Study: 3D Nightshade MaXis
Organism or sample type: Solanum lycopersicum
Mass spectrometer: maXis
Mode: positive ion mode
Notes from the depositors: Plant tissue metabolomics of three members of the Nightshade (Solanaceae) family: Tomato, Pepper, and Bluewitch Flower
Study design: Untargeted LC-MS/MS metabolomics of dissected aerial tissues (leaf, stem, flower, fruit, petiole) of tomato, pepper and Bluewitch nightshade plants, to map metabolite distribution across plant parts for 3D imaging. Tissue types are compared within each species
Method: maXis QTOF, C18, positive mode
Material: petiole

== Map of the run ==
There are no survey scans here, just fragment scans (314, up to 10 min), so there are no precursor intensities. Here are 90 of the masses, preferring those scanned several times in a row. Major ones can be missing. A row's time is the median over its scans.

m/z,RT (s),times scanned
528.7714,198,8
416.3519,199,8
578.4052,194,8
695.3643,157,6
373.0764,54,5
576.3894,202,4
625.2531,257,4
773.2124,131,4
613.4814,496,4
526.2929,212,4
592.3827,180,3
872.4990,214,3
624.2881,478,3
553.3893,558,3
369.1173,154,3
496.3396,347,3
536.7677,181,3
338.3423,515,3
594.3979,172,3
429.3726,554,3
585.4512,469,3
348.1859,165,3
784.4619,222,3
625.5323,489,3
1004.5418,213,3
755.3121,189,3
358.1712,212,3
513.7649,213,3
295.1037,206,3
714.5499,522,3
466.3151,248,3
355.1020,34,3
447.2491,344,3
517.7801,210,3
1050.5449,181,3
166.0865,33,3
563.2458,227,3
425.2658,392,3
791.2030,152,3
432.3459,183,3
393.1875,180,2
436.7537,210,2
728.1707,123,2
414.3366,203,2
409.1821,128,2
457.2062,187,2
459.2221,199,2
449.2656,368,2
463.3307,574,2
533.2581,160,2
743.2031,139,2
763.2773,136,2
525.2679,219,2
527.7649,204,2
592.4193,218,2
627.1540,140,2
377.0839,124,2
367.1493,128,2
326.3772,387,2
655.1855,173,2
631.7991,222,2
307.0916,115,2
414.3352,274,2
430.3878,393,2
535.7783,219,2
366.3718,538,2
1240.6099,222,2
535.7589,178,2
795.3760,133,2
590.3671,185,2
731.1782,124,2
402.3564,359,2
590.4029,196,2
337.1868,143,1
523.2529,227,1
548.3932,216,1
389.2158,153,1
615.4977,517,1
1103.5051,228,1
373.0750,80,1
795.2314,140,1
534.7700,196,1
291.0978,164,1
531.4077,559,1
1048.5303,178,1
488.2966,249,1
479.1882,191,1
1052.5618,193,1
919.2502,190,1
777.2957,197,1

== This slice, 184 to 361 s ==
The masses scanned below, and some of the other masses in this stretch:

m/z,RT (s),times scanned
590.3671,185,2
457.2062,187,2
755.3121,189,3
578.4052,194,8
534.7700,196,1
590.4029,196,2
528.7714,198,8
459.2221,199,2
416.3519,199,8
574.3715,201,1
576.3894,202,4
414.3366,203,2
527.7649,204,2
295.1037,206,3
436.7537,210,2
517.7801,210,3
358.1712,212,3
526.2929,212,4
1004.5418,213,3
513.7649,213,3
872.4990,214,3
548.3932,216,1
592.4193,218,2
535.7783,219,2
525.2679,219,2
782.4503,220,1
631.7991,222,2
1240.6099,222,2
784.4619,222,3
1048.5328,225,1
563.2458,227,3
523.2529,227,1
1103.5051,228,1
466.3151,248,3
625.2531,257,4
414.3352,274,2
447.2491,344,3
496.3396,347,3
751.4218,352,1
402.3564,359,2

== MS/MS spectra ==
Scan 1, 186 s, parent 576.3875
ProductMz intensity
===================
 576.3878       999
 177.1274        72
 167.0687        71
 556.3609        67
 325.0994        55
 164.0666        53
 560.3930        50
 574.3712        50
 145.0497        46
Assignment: Tentative composition C33H54NO7+. A better scan would help confirm this.

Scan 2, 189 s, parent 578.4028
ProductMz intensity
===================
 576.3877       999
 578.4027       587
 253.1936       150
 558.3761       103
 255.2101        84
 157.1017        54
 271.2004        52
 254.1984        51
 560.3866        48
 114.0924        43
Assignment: The ion is C33H56NO7+.

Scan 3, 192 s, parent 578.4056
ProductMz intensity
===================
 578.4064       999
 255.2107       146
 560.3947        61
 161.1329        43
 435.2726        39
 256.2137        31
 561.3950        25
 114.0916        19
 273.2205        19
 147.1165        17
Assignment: [M+H]+ of C33H55NO7; probably CC1CCC2(NC1)OC1CC3C4CCC5CC(OC6OC(CO)C(O)C(O)C6O)CCC5(C)C4CCC3(C)C1C2C or a near isomer. Class: Steroids and steroid derivatives.
Assigned peaks:
m/z 114.0916 C6H12NO+
m/z 147.1165 C11H15+
m/z 161.1329 C12H17+
m/z 255.2107 C19H27+
m/z 273.2205 C19H29O+
m/z 435.2726 C25H39O6+
m/z 560.3947 C33H54NO6+ loss of H2O
m/z 578.4064 precursor

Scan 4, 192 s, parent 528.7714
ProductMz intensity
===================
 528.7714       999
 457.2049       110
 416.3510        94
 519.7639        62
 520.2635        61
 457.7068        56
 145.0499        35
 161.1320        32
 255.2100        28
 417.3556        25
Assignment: No annotation.

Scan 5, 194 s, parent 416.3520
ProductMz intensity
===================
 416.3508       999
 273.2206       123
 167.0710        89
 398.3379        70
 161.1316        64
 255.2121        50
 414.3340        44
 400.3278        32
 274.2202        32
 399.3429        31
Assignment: The ion is C27H46NO2+. A better scan would help confirm this.

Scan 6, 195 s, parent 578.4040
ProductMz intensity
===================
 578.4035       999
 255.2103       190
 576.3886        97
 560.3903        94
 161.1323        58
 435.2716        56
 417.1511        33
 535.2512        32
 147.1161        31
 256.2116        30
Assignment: Tentatively CC1CCC2(NC1)OC1CC3C4CCC5CC(OC6OC(CO)C(O)C(O)C6O)CCC5(C)C4CCC3(C)C1C2C or a related isomer (C33H55NO7, [M+H]+). Class: Steroids and steroid derivatives.
Assigned peaks:
m/z 147.1161 C11H15+
m/z 161.1323 C12H17+
m/z 255.2103 C19H27+
m/z 435.2716 C25H39O6+
m/z 578.4035 precursor

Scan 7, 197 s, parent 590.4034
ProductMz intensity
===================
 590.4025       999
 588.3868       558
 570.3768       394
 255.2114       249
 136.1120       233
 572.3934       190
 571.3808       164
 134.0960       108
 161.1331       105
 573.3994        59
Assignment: Precursor loses H2O to 572.3934. Low-mass fragments fit 161.1331 C12H17+, 136.1120 C9H14N+. Ranked ion formulas (unconfirmed): C32H57NNaO7+, score 0.35.

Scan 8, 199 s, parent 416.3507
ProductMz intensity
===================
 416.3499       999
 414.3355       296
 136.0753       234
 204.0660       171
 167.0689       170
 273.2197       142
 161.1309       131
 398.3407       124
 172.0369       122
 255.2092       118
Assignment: The ion is C27H46NO2+. A better scan would help confirm this.

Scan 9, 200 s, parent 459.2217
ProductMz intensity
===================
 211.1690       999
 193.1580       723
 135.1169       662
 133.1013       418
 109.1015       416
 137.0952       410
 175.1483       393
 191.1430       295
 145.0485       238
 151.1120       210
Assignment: Tentatively CC1=CC(=O)CC(C)(C)C1CCC(C)OC1OC(COC(=O)CC(=O)O)C(O)C(O)C1O or a related isomer (C22H34O10, [M+H]+). Class: Fatty Acyls.
Assigned peaks:
m/z 109.1015 C8H13+
m/z 133.1013 C10H13+
m/z 135.1169 C10H15+
m/z 137.0952 C9H13O+
m/z 145.0485 C6H9O4+
m/z 151.1120 C10H15O+
m/z 175.1483 C13H19+
m/z 191.1430 C13H19O+
m/z 193.1580 C13H21O+
m/z 211.1690 C13H23O2+

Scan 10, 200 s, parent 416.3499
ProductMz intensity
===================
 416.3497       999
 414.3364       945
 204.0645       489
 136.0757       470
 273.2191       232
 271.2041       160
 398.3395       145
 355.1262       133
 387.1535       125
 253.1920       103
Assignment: Tentative composition C27H46NO2+. A better scan would help confirm this.

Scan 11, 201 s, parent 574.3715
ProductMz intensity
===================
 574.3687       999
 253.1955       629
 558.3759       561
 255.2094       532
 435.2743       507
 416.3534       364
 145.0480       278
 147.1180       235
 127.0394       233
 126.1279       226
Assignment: Low-mass fragments fit 147.1180 C11H15+, 126.1279 C8H16N+. Ranked ion formulas (unconfirmed): C31H53NNaO7+, score 0.13.

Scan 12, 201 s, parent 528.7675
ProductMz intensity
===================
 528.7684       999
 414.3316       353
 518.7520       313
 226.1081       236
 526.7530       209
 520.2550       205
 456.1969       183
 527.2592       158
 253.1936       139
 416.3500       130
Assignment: Unassigned.

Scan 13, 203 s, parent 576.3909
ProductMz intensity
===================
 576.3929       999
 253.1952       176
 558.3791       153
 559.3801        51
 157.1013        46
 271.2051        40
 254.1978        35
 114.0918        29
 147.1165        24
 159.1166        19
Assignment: Tentatively 3beta-{O-glucopyranosyloxy}-22alphaN-spirosol-5-ene, CC1CCC2(NC1)OC1CC3C4CC=C5CC(OC6OC(CO)C(O)C(O)C6O)CCC5(C)C4CCC3(C)C1C2C or a related isomer (C33H53NO7, [M+H]+).
Assigned peaks:
m/z 114.0918 C6H12NO+
m/z 147.1165 C11H15+
m/z 157.1013 C12H13+
m/z 159.1166 C12H15+
m/z 253.1952 C19H25+
m/z 271.2051 C19H27O+
m/z 558.3791 C33H52NO6+ loss of H2O
m/z 576.3929 precursor

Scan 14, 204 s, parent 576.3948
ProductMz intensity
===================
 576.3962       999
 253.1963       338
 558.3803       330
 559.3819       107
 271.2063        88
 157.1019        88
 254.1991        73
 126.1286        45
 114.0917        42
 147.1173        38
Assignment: Low-mass fragments fit 157.1019 C12H13+, 147.1173 C11H15+, 126.1286 C8H16N+.

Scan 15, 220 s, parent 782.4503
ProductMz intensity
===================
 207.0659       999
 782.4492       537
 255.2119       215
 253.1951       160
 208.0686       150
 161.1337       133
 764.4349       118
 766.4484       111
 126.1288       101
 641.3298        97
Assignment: C44H64NO11+; most likely C44H63NO11 as [M+H]+. No structure assigned.
Assigned peaks:
m/z 126.1288 C8H16N+
m/z 161.1337 C12H17+
m/z 207.0659 C11H11O4+
m/z 253.1951 C19H25+
m/z 255.2119 C19H27+
m/z 641.3298 C36H49O10+
m/z 764.4349 C44H62NO10+ loss of H2O
Structure candidates for C44H63NO11 [M+H]+, most likely first:
12% COc1cc(C=CC(=O)OCC2OC(OC3CCC4(C)C(=CCC5C4CCC4(C)C5CC5OC6(CCC(C)CN6)C(C)C54)C3)C(O)C(O)C2O)cc(OC)c1O (in silico)
88% not listed

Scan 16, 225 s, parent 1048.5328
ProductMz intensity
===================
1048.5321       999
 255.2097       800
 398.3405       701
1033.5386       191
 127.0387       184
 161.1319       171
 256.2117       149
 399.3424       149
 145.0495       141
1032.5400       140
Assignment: C50H82NO22+; most likely C50H81NO22 as [M+H]+. No structure assigned.
Assigned peaks:
m/z 127.0387 C6H7O3+
m/z 145.0495 C6H9O4+
m/z 161.1319 C12H17+
m/z 255.2097 C19H27+
m/z 398.3405 C27H44NO+
m/z 1048.5321 precursor

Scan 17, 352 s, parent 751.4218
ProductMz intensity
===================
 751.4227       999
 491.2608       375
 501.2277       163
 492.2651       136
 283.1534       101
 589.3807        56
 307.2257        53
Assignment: Ranked ion formulas (unconfirmed): C47H59O8+, score 0.08.

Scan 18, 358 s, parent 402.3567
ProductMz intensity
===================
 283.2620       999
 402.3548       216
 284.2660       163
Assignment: [M]+ of C23H48NO4; probably 2-hexadecanoyloxyethyl-bis(2-hydroxyethyl)-methylazanium, CCCCCCCCCCCCCCCC(=O)OCC[N+](C)(CCO)CCO or a near isomer.
Assigned peaks:
m/z 283.2620 C18H35O2+
m/z 402.3548 precursor

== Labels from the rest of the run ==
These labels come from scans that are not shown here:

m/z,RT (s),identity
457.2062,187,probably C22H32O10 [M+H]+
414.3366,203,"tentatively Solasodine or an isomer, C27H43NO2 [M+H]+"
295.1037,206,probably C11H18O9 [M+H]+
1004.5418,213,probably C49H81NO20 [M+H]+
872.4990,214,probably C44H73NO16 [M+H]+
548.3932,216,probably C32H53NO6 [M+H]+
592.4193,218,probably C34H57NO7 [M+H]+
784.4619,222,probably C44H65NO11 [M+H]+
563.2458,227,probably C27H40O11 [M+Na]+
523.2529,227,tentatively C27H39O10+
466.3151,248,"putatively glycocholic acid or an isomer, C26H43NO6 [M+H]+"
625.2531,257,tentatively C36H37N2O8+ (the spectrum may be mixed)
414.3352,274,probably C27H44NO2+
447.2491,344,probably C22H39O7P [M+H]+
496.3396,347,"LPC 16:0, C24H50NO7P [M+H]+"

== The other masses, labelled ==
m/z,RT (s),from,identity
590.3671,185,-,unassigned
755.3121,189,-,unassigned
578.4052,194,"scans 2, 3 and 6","likely CC1CCC2(NC1)OC1CC3C4CCC5CC(OC6OC(CO)C(O)C(O)C6O)CCC5(C)C4CCC3(C)C1C2C or an isomer, C33H55NO7 [M+H]+"
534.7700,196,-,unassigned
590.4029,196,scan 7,unassigned
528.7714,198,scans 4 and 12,unassigned
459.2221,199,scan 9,"tentatively CC1=CC(=O)CC(C)(C)C1CCC(C)OC1OC(COC(=O)CC(=O)O)C(O)C(O)C1O or an isomer, C22H34O10 [M+H]+"
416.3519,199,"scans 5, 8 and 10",probably C27H46NO2+
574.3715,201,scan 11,unassigned
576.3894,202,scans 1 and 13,"tentatively 3beta-{O-glucopyranosyloxy}-22alphaN-spirosol-5-ene or an isomer, C33H53NO7 [M+H]+"
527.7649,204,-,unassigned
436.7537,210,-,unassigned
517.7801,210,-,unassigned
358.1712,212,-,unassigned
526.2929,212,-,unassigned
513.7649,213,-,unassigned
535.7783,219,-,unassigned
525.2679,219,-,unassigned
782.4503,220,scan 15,probably C44H63NO11 [M+H]+
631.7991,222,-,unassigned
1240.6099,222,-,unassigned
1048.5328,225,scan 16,probably C50H81NO22 [M+H]+
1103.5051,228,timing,probably [2M+Na]+ of the molecule that gives 563.2458 (C27H40O11)
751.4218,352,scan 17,unassigned
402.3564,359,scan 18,"likely 2-hexadecanoyloxyethyl-bis(2-hydroxyethyl)-methylazanium or an isomer, C23H48NO4 [M]+, usually a lab contaminant"

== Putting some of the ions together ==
- At 227 s, 2 masses probably come from one molecule, C27H40O11: 563.2458 [M+Na]+ and 1103.5051 [2M+Na]+.